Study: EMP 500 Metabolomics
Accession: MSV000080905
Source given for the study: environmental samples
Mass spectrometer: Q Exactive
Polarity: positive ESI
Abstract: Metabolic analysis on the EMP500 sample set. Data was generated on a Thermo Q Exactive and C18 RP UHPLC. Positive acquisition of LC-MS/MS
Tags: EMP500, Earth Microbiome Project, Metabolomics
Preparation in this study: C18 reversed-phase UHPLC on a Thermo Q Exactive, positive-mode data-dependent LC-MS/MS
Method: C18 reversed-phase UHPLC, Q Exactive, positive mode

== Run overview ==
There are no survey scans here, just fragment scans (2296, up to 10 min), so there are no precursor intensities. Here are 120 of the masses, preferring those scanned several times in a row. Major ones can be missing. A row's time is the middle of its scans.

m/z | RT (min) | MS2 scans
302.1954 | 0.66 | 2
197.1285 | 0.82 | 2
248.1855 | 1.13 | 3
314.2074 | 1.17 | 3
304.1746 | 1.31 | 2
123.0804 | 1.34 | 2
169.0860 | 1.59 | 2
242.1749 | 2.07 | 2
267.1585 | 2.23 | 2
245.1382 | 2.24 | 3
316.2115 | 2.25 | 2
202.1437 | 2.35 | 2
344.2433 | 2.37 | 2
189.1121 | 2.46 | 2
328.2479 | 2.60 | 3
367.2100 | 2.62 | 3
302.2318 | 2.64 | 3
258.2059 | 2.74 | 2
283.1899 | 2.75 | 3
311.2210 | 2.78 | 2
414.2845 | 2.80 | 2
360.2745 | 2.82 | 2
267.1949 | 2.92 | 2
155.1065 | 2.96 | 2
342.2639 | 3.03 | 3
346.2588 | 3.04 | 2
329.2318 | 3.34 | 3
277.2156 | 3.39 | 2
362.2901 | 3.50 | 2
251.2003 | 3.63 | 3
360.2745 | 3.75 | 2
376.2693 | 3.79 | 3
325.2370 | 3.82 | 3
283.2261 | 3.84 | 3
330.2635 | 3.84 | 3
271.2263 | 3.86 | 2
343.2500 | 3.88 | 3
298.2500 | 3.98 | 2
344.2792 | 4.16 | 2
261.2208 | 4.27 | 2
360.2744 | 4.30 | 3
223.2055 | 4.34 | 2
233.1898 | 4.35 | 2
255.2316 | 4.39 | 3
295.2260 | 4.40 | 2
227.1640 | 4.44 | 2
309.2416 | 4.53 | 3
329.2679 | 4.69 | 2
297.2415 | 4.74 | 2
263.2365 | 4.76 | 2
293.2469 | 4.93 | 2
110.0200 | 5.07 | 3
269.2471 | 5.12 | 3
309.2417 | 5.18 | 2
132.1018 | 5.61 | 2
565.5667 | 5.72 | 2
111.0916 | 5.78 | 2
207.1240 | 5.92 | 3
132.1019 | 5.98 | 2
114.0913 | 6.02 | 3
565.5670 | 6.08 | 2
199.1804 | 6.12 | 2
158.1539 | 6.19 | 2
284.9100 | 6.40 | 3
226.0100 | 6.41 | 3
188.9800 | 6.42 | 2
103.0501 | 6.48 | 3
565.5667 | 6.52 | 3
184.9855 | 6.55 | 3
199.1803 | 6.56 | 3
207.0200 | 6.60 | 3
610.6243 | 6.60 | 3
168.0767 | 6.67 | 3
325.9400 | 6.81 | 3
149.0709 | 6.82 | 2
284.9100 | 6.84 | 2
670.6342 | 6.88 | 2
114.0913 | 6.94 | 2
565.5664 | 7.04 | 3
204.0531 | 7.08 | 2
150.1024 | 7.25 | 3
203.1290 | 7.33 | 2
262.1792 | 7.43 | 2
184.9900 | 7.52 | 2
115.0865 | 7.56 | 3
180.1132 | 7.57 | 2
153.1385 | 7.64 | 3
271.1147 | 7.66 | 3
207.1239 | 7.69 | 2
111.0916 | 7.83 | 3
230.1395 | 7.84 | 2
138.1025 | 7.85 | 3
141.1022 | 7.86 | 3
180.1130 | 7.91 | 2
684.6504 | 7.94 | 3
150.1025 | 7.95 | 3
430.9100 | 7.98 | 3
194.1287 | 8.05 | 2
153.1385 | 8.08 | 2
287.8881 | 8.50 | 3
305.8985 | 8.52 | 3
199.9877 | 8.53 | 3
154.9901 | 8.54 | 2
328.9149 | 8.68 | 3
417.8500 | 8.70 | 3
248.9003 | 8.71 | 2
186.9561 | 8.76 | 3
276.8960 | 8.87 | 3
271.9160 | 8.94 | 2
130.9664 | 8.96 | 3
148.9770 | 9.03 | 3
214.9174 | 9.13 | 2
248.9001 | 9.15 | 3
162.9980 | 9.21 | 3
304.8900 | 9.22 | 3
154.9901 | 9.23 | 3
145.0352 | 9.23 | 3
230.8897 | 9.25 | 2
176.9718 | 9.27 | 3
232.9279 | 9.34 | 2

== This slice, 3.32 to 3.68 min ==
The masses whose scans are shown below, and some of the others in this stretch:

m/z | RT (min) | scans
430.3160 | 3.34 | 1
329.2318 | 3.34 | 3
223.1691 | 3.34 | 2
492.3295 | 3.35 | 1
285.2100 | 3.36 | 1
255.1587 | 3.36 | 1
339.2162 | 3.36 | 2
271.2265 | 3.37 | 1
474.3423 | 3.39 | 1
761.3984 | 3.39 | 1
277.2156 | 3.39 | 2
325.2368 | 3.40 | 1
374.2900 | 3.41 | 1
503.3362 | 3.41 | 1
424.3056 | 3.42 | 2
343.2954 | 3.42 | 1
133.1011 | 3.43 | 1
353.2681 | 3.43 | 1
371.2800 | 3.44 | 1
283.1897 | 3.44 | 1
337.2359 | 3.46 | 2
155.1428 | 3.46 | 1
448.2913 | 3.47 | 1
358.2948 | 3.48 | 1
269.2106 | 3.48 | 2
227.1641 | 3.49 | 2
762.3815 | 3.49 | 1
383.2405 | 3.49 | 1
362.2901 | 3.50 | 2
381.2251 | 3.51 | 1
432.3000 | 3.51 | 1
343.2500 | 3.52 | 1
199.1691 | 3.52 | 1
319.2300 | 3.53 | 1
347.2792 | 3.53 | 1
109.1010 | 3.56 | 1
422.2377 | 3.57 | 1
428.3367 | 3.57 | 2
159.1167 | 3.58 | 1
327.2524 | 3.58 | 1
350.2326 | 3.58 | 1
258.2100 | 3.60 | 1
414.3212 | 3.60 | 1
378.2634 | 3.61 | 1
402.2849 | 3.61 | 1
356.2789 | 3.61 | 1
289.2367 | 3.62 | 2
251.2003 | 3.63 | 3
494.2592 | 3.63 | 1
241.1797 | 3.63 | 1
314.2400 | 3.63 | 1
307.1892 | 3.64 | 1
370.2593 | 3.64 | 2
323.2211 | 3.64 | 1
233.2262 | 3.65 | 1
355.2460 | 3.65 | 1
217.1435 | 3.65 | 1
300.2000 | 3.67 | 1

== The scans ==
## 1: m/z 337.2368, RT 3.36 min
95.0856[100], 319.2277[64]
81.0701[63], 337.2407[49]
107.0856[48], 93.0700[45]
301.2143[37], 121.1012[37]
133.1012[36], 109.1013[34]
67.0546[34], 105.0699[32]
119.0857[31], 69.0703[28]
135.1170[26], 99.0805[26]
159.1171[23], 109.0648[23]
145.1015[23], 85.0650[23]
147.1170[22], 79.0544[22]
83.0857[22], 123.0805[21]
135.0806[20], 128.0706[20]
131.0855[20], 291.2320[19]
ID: Composition C20H33O4+; not identified further. A better scan would help confirm this.
Assigned peaks:
  67.0546 C5H7+
  69.0703 C5H9+
  79.0544 C6H7+
  81.0701 C6H9+
  83.0857 C6H11+
  85.0650 C5H9O+
  93.0700 C7H9+
  95.0856 C7H11+
  99.0805 C6H11O+
  105.0699 C8H9+
  107.0856 C8H11+
  109.0648 C7H9O+
  109.1013 C8H13+
  119.0857 C9H11+
  123.0805 C8H11O+
  131.0855 C10H11+
  133.1012 C10H13+
  135.0806 C9H11O+
  135.1170 C10H15+
  145.1015 C11H13+
  147.1170 C11H15+
  159.1171 C12H15+
  291.2320 C19H31O2+
  319.2277 C20H31O3+
  337.2407 C20H33O4+ precursor

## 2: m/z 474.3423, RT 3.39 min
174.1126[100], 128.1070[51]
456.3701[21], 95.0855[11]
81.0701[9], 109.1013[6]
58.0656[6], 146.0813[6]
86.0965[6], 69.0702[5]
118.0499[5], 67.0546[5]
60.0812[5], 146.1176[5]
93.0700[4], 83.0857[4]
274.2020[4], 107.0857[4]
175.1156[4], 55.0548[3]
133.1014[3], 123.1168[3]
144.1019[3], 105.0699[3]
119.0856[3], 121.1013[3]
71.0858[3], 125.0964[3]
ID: Tentative formulas, best first: C25H48NO7+, score 0.62. Under C25H48NO7+: assigned product ions: 174.1126 C8H16NO3+, 146.1176 C7H16NO2+, 146.0813 C6H12NO3+, 128.1070 C7H14NO+, 118.0499 C4H8NO3+, 109.1013 C8H13+, 95.0855 C7H11+, 93.0700 C7H9+, 86.0965 C5H12N+, 81.0701 C6H9+, 69.0702 C5H9+, 67.0546 C5H7+, 60.0812 C3H10N+, 58.0656 C3H8N+.

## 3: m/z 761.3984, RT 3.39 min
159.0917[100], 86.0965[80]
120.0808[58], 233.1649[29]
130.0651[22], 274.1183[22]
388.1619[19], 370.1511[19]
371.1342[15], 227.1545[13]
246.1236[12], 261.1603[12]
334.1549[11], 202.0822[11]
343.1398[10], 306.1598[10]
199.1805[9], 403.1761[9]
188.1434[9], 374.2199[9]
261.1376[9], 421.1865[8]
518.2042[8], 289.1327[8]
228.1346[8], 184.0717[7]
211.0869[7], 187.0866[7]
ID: Ion C39H53N8O8+, likely [M+H]+ of C39H52N8O8; structure open.
Assigned peaks:
  86.0965 C5H12N+
  120.0808 C8H10N+
  130.0651 C9H8N+
  159.0917 C10H11N2+
  184.0717 C7H10N3O3+
  187.0866 C11H11N2O+
  188.1434 C13H18N+
  199.1805 C11H23N2O+
  202.0822 C7H12N3O4+
  211.0869 C13H11N2O+
  227.1545 C15H19N2+
  228.1346 C10H18N3O3+
  233.1649 C14H21N2O+
  246.1236 C13H16N3O2+
  261.1376 C18H17N2+
  261.1603 C15H21N2O2+
  274.1183 C14H16N3O3+
  289.1327 C19H17N2O+
  306.1598 C19H20N3O+
  334.1549 C20H20N3O2+
  371.1342 C18H19N4O5+
  374.2199 C19H28N5O3+
  388.1619 C18H22N5O5+
  518.2042 C27H28N5O6+

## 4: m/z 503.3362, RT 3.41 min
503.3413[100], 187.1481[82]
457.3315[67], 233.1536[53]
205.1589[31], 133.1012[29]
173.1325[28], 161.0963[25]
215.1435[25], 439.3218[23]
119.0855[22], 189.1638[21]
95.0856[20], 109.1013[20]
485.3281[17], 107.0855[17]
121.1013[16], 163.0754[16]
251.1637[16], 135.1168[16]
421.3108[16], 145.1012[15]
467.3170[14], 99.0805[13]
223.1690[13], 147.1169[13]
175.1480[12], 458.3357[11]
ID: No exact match. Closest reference: arjunic acid, CC1(C)CCC2(C(=O)O)CCC3(C)C(=CCC4C5(C)CC(O)C(O)C(C)(C)C5CCC43C)C2C1O ([M+H-H2O]+ 471.3469), shifted by +31.9898 (+O2). That gives C30H47O6+. Treat the relationship as a lead only.
Assigned peaks:
  95.0856 C7H11+
  107.0855 C8H11+
  109.1013 C8H13+
  119.0855 C9H11+
  133.1012 C10H13+
  135.1168 C10H15+
  145.1012 C11H13+
  147.1169 C11H15+
  163.0754 C10H11O2+
  173.1325 C13H17+
  175.1480 C13H19+
  187.1481 C14H19+
  189.1638 C14H21+
  205.1589 C14H21O+
  223.1690 C14H23O2+
  233.1536 C15H21O2+
  421.3108 C29H41O2+
  439.3218 C29H43O3+
  457.3315 C29H45O4+
  485.3281 C30H45O5+
  503.3413 C30H47O6+ precursor

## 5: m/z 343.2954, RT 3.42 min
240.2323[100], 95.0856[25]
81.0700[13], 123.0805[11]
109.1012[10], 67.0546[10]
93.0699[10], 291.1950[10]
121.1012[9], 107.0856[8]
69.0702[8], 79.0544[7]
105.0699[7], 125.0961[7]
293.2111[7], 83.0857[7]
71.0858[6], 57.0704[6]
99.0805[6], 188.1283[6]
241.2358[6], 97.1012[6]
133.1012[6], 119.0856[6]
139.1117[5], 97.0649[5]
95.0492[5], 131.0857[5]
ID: Composition C19H39N2O3+; not identified further.
Assigned peaks:
  57.0704 C4H9+
  67.0546 C5H7+
  69.0702 C5H9+
  71.0858 C5H11+
  79.0544 C6H7+
  81.0700 C6H9+
  83.0857 C6H11+
  93.0699 C7H9+
  95.0492 C6H7O+
  95.0856 C7H11+
  97.0649 C6H9O+
  97.1012 C7H13+
  99.0805 C6H11O+
  105.0699 C8H9+
  107.0856 C8H11+
  109.1012 C8H13+
  119.0856 C9H11+
  123.0805 C8H11O+
  125.0961 C8H13O+
  131.0857 C10H11+
  133.1012 C10H13+
  139.1117 C9H15O+
  188.1283 C9H18NO3+
  240.2323 C15H30NO+

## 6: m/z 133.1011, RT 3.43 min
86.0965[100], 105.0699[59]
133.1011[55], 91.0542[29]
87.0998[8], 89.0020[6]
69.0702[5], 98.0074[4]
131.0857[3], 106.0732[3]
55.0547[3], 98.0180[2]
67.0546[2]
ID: Mass differences fit C2H4 to 105.0699, C3H6 to 91.0542. Low-mass fragments fit 105.0699 C8H9+, 91.0542 C7H7+, 69.0702 C5H9+.

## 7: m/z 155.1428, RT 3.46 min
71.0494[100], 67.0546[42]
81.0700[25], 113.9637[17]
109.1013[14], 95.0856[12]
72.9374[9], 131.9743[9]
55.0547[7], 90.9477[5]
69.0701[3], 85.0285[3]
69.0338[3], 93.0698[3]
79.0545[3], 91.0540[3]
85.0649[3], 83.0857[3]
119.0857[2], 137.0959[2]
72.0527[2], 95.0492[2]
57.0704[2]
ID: Ion C10H19O+, likely [M+H]+ of C10H18O; structure open.
Assigned peaks:
  55.0547 C4H7+
  67.0546 C5H7+
  71.0494 C4H7O+
  81.0700 C6H9+
  95.0856 C7H11+
  109.1013 C8H13+
Structure candidates for C10H18O [M+H]+, most likely first:
  Linalool, C=CC(C)(O)CCC=C(C)C, p=0.32
  other, p=0.68

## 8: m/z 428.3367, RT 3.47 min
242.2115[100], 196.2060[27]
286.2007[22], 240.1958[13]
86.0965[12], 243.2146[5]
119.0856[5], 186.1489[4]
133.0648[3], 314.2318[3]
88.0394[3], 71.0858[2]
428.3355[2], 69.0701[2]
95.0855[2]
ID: Tentative composition C24H46NO5+. A better scan would help confirm this.
Assigned peaks:
  119.0856 C9H11+
  196.2060 C13H26N+
  240.1958 C14H26NO2+
  242.2115 C14H28NO2+
  286.2007 C15H28NO4+
  428.3355 C24H46NO5+ precursor

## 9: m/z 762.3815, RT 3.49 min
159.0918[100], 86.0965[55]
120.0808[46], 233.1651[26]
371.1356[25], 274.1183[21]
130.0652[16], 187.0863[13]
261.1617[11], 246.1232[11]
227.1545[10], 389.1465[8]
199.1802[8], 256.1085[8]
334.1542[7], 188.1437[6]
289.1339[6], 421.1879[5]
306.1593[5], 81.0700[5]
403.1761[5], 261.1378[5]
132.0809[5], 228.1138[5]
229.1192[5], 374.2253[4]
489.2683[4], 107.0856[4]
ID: Ion C39H52N7O9+, likely [M+H]+ of C39H51N7O9; structure open.
Assigned peaks:
  81.0700 C6H9+
  86.0965 C5H12N+
  120.0808 C8H10N+
  130.0652 C9H8N+
  132.0809 C9H10N+
  159.0918 C10H11N2+
  187.0863 C11H11N2O+
  188.1437 C13H18N+
  199.1802 C11H23N2O+
  227.1545 C15H19N2+
  228.1138 C13H14N3O+
  233.1651 C14H21N2O+
  246.1232 C13H16N3O2+
  256.1085 C14H14N3O2+
  261.1378 C18H17N2+
  274.1183 C14H16N3O3+
  289.1339 C19H17N2O+
  306.1593 C19H20N3O+
  334.1542 C20H20N3O2+
  374.2253 C12H32N5O8+
  389.1465 C18H21N4O6+

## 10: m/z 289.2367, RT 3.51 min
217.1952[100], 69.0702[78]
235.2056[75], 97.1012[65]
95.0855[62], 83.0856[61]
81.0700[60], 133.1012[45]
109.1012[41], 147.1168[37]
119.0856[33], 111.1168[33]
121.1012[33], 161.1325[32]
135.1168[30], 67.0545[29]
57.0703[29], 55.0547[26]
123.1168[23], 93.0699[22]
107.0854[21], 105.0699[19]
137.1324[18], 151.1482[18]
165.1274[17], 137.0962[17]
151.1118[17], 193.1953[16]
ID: Ion C16H33O4+, likely [M+H]+ of C16H32O4; structure open.
Assigned peaks:
  55.0547 C4H7+
  57.0703 C4H9+
  67.0545 C5H7+
  69.0702 C5H9+
  81.0700 C6H9+
  83.0856 C6H11+
  93.0699 C7H9+
  95.0855 C7H11+
  97.1012 C7H13+
  105.0699 C8H9+
  107.0854 C8H11+
  109.1012 C8H13+
  111.1168 C8H15+
  119.0856 C9H11+
  123.1168 C9H15+
  133.1012 C10H13+
  135.1168 C10H15+
  137.0962 C9H13O+
  137.1324 C10H17+
  147.1168 C11H15+
  151.1118 C10H15O+
  151.1482 C11H19+
  193.1953 C14H25+
  217.1952 C16H25+
  235.2056 C16H27O+
Structure candidates for C16H32O4 [M+H]+, most likely first:
  10,16-dihydroxyhexadecanoic acid, O=C(O)CCCCCCCCC(O)CCCCCCO, p=0.13
  9,16-dihydroxy-palmitic acid, O=C(O)CCCCCCCC(O)CCCCCCCO, p=0.05
  11,16-dihydroxyhexadecanoic acid, O=C(O)CCCCCCCCCC(O)CCCCCO, p=0.03
  other, p=0.79

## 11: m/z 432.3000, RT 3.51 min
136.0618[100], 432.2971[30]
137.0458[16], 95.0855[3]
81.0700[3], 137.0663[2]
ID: Low-mass fragments fit 137.0458 C5H5N4O+, 136.0618 C5H6N5+.

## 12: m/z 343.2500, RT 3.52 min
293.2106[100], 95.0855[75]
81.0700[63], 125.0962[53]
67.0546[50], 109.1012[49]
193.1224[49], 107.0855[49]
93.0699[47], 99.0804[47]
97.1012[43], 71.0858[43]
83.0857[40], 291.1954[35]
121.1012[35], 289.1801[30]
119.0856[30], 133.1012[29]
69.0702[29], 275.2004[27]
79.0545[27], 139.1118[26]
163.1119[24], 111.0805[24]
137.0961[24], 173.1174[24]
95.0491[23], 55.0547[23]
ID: Low-mass fragments fit 173.1174 C9H17O3+, 139.1118 C9H15O+, 137.0961 C9H13O+, 133.1012 C10H13+, 125.0962 C8H13O+, 119.0856 C9H11+, 111.0805 C7H11O+, 109.1012 C8H13+, 107.0855 C8H11+, 99.0804 C6H11O+, 97.1012 C7H13+, 95.0855 C7H11+, 95.0491 C6H7O+, 93.0699 C7H9+, 83.0857 C6H11+, 81.0700 C6H9+, 79.0545 C6H7+, 71.0858 C5H11+, 69.0702 C5H9+, 67.0546 C5H7+, 55.0547 C4H7+.

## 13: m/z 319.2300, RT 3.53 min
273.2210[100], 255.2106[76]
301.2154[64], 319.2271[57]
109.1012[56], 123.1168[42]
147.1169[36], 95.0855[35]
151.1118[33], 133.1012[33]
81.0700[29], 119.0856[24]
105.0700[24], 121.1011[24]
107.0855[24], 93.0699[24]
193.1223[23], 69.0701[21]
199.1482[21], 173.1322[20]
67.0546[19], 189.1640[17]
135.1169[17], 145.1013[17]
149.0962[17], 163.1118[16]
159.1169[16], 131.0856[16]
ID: Low-mass fragments fit 119.0856 C9H11+, 109.1012 C8H13+, 107.0855 C8H11+, 105.0700 C8H9+, 95.0855 C7H11+, 93.0699 C7H9+, 81.0700 C6H9+, 69.0701 C5H9+, 67.0546 C5H7+.

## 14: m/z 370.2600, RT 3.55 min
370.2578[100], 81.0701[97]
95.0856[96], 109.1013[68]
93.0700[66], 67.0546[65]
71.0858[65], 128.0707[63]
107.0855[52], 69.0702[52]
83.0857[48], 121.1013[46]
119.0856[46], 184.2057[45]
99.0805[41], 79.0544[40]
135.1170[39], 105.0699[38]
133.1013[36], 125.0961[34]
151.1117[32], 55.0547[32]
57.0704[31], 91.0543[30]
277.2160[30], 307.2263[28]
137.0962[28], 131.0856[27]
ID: Composition C20H36NO5+; not identified further. A better scan would help confirm this.
Assigned peaks:
  55.0547 C4H7+
  57.0704 C4H9+
  67.0546 C5H7+
  69.0702 C5H9+
  71.0858 C5H11+
  79.0544 C6H7+
  81.0701 C6H9+
  83.0857 C6H11+
  91.0543 C7H7+
  93.0700 C7H9+
  95.0856 C7H11+
  99.0805 C6H11O+
  105.0699 C8H9+
  107.0855 C8H11+
  109.1013 C8H13+
  119.0856 C9H11+
  125.0961 C8H13O+
  131.0856 C10H11+
  133.1013 C10H13+
  135.1170 C10H15+
  137.0962 C9H13O+
  151.1117 C10H15O+
  184.2057 C12H26N+
  277.2160 C18H29O2+
  307.2263 C19H31O3+
  370.2578 C20H36NO5+ precursor

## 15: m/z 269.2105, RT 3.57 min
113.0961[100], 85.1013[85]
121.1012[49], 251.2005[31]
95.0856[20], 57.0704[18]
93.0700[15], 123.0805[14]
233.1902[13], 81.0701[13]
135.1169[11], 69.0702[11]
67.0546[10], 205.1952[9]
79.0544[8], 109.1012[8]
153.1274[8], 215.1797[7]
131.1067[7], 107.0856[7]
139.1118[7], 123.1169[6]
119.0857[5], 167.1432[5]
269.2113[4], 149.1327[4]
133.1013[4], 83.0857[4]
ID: Composition C16H29O3+; not identified further.
Assigned peaks:
  57.0704 C4H9+
  67.0546 C5H7+
  69.0702 C5H9+
  79.0544 C6H7+
  81.0701 C6H9+
  83.0857 C6H11+
  85.1013 C6H13+
  93.0700 C7H9+
  95.0856 C7H11+
  107.0856 C8H11+
  109.1012 C8H13+
  113.0961 C7H13O+
  119.0857 C9H11+
  123.0805 C8H11O+
  123.1169 C9H15+
  131.1067 C7H15O2+
  133.1013 C10H13+
  135.1169 C10H15+
  139.1118 C9H15O+
  149.1327 C11H17+
  153.1274 C10H17O+
  167.1432 C11H19O+
  205.1952 C15H25+
  215.1797 C16H23+
  233.1902 C16H25O+
  251.2005 C16H27O2+
  269.2113 C16H29O3+ precursor

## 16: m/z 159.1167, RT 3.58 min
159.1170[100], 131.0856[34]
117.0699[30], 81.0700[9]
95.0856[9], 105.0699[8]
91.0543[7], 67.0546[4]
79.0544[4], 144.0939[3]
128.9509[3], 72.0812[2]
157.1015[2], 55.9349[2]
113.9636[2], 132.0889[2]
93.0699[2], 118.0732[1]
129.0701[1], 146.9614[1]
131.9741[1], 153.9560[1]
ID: Composition C12H15+; not identified further.
Assigned peaks:
  67.0546 C5H7+
  79.0544 C6H7+
  81.0700 C6H9+
  91.0543 C7H7+
  93.0699 C7H9+
  95.0856 C7H11+
  105.0699 C8H9+
  117.0699 C9H9+
  131.0856 C10H11+
  159.1170 C12H15+ precursor

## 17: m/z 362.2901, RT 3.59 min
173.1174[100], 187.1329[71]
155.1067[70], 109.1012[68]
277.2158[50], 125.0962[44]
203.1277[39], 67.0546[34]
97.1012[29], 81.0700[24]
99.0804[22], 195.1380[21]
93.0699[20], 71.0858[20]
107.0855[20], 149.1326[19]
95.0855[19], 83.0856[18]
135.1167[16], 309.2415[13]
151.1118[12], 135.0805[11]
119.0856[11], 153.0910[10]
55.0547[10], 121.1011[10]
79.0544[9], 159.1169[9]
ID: Ion C19H40NO5+, likely [M+NH4]+ of C19H36O5; structure open.
Assigned peaks:
  55.0547 C4H7+
  67.0546 C5H7+
  71.0858 C5H11+
  79.0544 C6H7+
  81.0700 C6H9+
  83.0856 C6H11+
  93.0699 C7H9+
  95.0855 C7H11+
  97.1012 C7H13+
  99.0804 C6H11O+
  107.0855 C8H11+
  109.1012 C8H13+
  119.0856 C9H11+
  125.0962 C8H13O+
  135.0805 C9H11O+
  135.1167 C10H15+
  149.1326 C11H17+
  151.1118 C10H15O+
  153.0910 C9H13O2+
  155.1067 C9H15O2+
  159.1169 C12H15+
  173.1174 C9H17O3+
  187.1329 C10H19O3+
  195.1380 C12H19O2+
  203.1277 C10H19O4+
  277.2158 C18H29O2+
  309.2415 C19H33O3+

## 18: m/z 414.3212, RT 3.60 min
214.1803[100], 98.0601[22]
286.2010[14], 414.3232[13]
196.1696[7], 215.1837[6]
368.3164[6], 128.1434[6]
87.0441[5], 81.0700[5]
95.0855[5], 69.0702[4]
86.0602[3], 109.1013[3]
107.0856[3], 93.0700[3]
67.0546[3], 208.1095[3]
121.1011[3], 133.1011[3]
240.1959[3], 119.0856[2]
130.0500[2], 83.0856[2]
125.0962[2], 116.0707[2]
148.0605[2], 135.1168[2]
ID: Tentative composition C23H44NO5+.
Assigned peaks:
  69.0702 C5H9+
  81.0700 C6H9+
  87.0441 C4H7O2+
  95.0855 C7H11+
  98.0601 C5H8NO+
  128.1434 C8H18N+
  196.1696 C12H22NO+
  214.1803 C12H24NO2+
  286.2010 C15H28NO4+
  368.3164 C22H42NO3+
  414.3232 C23H44NO5+ precursor

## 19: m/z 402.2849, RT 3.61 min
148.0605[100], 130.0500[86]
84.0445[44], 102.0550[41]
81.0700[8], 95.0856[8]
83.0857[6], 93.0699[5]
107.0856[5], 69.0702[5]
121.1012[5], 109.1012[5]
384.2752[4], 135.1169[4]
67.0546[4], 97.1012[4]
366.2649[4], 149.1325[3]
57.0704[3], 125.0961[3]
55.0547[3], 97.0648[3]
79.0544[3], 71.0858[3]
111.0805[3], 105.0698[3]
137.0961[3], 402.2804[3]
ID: Ion C21H40NO6+, likely [M+H]+ of C21H39NO6; structure open.
Assigned peaks:
  69.0702 C5H9+
  81.0700 C6H9+
  83.0857 C6H11+
  84.0445 C4H6NO+
  93.0699 C7H9+
  95.0856 C7H11+
  102.0550 C4H8NO2+
  107.0856 C8H11+
  109.1012 C8H13+
  130.0500 C5H8NO3+
  135.1169 C10H15+
  148.0605 C5H10NO4+
  384.2752 C21H38NO5+
  402.2804 C21H40NO6+ precursor
Structure candidates for C21H39NO6 [M+H]+, most likely first:
  3-hydroxyhexadecanoyl glutamic acid, CCCCCCCCCCCCCC(O)CC(=O)NC(CCC(=O)O)C(=O)O (in silico), p=0.11
  2-(16-hydroxyhexadecanoylamino)pentanedioic acid, O=C(O)CCC(NC(=O)CCCCCCCCCCCCCCCO)C(=O)O, p=0.09
  other, p=0.80

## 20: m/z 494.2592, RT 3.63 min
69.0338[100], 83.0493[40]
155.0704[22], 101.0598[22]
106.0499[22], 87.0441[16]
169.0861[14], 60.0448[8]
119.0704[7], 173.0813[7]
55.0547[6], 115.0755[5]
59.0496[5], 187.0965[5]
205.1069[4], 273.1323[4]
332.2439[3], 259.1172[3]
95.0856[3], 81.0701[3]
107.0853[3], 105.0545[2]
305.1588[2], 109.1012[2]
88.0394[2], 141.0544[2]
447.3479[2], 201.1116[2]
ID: Composition C22H40NO11+; not identified further. Class: Carboxylic acids and derivatives.
Assigned peaks:
  55.0547 C4H7+
  59.0496 C3H7O+
  69.0338 C4H5O+
  83.0493 C5H7O+
  87.0441 C4H7O2+
  101.0598 C5H9O2+
  115.0755 C6H11O2+
  119.0704 C5H11O3+
  155.0704 C8H11O3+
  169.0861 C9H13O3+
  173.0813 C8H13O4+
  187.0965 C9H15O4+
  205.1069 C9H17O5+

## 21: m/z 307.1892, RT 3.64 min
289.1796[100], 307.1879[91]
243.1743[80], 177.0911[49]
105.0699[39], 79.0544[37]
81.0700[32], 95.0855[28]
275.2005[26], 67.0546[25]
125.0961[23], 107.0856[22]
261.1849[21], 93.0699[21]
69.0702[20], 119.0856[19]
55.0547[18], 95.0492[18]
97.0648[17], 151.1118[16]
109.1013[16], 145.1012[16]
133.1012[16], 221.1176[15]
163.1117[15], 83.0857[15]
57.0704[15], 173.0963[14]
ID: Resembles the [M+H-2H2O]+ spectrum of FA 18:2;O3 (m/z 293.2111); the precursor differs by +O -H2. Ion formula C18H27O4+. Most simply CH2 oxidized to a carbonyl, position undetermined. Treat the relationship as a lead only.
Assigned peaks:
  55.0547 C4H7+
  67.0546 C5H7+
  69.0702 C5H9+
  79.0544 C6H7+
  81.0700 C6H9+
  83.0857 C6H11+
  93.0699 C7H9+
  95.0492 C6H7O+
  95.0855 C7H11+
  97.0648 C6H9O+
  105.0699 C8H9+
  107.0856 C8H11+
  109.1013 C8H13+
  119.0856 C9H11+
  125.0961 C8H13O+
  133.1012 C10H13+
  145.1012 C11H13+
  151.1118 C10H15O+
  163.1117 C11H15O+
  173.0963 C12H13O+
  177.0911 C11H13O2+
  243.1743 C17H23O+
  261.1849 C17H25O2+
  289.1796 C18H25O3+
  307.1879 C18H27O4+ precursor

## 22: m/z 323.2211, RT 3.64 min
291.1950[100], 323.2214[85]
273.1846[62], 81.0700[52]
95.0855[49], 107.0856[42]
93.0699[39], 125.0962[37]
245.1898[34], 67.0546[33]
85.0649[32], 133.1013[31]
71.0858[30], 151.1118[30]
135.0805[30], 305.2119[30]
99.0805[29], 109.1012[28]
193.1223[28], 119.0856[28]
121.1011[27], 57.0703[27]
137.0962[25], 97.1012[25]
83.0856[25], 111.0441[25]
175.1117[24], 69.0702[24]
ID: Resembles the [M+H]+ spectrum of FA 18:3;O (m/z 295.2268); the precursor differs by +CO. Likely C19H30O4, observed as [M+H]+. The link is tentative.
Assigned peaks:
  57.0703 C4H9+
  67.0546 C5H7+
  69.0702 C5H9+
  71.0858 C5H11+
  81.0700 C6H9+
  83.0856 C6H11+
  85.0649 C5H9O+
  93.0699 C7H9+
  95.0855 C7H11+
  97.1012 C7H13+
  99.0805 C6H11O+
  107.0856 C8H11+
  109.1012 C8H13+
  111.0441 C6H7O2+
  119.0856 C9H11+
  125.0962 C8H13O+
  133.1013 C10H13+
  135.0805 C9H11O+
  137.0962 C9H13O+
  151.1118 C10H15O+
  175.1117 C12H15O+
  193.1223 C12H17O2+
  305.2119 C19H29O3+
  323.2214 C19H31O4+ precursor

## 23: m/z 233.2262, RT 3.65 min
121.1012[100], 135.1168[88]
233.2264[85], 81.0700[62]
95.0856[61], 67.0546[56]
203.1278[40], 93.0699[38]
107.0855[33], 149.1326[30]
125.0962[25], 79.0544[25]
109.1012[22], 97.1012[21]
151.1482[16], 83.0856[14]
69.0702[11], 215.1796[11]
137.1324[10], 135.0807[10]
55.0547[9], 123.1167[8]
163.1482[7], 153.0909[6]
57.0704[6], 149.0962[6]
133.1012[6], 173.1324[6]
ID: Composition C17H29+; not identified further.
Assigned peaks:
  55.0547 C4H7+
  57.0704 C4H9+
  67.0546 C5H7+
  69.0702 C5H9+
  79.0544 C6H7+
  81.0700 C6H9+
  83.0856 C6H11+
  93.0699 C7H9+
  95.0856 C7H11+
  97.1012 C7H13+
  107.0855 C8H11+
  109.1012 C8H13+
  123.1167 C9H15+
  133.1012 C10H13+
  135.1168 C10H15+
  137.1324 C10H17+
  149.1326 C11H17+
  151.1482 C11H19+
  163.1482 C12H19+
  233.2264 C17H29+ precursor
Structure candidates for C17H30O [M+H-H2O]+, most likely first:
  heptadeca-7,9,12-trien-6-ol, CCCCC=CCC=CC=CC(O)CCCCC, p=0.08
  C=CCCCCCC(O)C=CC=CCCCCC (in silico), p=0.04
  other, p=0.88

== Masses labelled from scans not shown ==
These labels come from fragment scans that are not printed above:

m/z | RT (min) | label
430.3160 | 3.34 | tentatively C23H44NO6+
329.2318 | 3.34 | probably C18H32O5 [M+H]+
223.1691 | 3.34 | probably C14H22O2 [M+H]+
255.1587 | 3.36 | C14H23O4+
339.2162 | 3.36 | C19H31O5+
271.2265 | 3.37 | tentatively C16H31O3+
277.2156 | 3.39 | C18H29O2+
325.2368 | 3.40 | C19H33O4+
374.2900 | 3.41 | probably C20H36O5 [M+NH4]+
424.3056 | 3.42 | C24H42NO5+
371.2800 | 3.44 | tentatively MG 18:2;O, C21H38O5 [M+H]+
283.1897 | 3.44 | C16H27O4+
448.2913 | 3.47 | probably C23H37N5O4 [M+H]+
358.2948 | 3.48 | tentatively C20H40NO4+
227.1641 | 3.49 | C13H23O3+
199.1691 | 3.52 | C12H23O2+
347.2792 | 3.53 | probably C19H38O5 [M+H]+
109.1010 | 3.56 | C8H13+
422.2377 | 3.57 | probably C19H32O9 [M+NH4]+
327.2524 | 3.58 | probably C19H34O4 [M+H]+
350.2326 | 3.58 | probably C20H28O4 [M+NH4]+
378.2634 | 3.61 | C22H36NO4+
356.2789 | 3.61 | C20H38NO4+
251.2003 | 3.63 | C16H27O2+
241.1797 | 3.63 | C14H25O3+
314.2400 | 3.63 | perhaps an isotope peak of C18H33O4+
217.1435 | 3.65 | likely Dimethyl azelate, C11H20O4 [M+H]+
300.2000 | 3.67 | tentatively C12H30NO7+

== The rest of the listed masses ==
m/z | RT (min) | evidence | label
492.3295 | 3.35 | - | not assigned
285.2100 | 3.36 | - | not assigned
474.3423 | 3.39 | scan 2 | not assigned
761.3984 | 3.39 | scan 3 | probably C39H52N8O8 [M+H]+
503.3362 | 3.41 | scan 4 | C30H47O6+
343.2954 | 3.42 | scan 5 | C19H39N2O3+
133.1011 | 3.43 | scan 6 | not assigned
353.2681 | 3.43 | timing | probably [M+H-H2O]+ of the molecule that gives 371.2800 (tentatively MG 18:2;O)
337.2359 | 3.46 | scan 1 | probably C20H33O4+
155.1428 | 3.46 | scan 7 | probably C10H18O [M+H]+
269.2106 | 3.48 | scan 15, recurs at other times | C16H29O3+ (perhaps background, or a peak's tail)
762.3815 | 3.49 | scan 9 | probably C39H51N7O9 [M+H]+
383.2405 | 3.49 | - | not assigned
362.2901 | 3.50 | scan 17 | probably C19H36O5 [M+NH4]+
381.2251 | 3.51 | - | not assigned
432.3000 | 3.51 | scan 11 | not assigned
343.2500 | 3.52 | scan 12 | not assigned
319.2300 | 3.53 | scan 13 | not assigned
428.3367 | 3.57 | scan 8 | tentatively C24H46NO5+
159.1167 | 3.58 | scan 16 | C12H15+
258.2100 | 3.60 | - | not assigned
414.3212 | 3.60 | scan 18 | tentatively C23H44NO5+
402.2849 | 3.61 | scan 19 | probably C21H39NO6 [M+H]+
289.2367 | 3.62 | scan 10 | probably C16H32O4 [M+H]+
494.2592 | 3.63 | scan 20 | C22H40NO11+
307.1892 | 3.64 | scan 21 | C18H27O4+
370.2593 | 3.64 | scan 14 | probably C20H36NO5+
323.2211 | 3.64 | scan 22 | probably C19H30O4 [M+H]+
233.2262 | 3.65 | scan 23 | C17H29+
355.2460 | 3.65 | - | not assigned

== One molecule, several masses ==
- At 3.44 min, 2 masses probably come from one molecule, tentatively MG 18:2;O (C21H38O5): 371.2800 [M+H]+ and 353.2681 [M+H-H2O]+.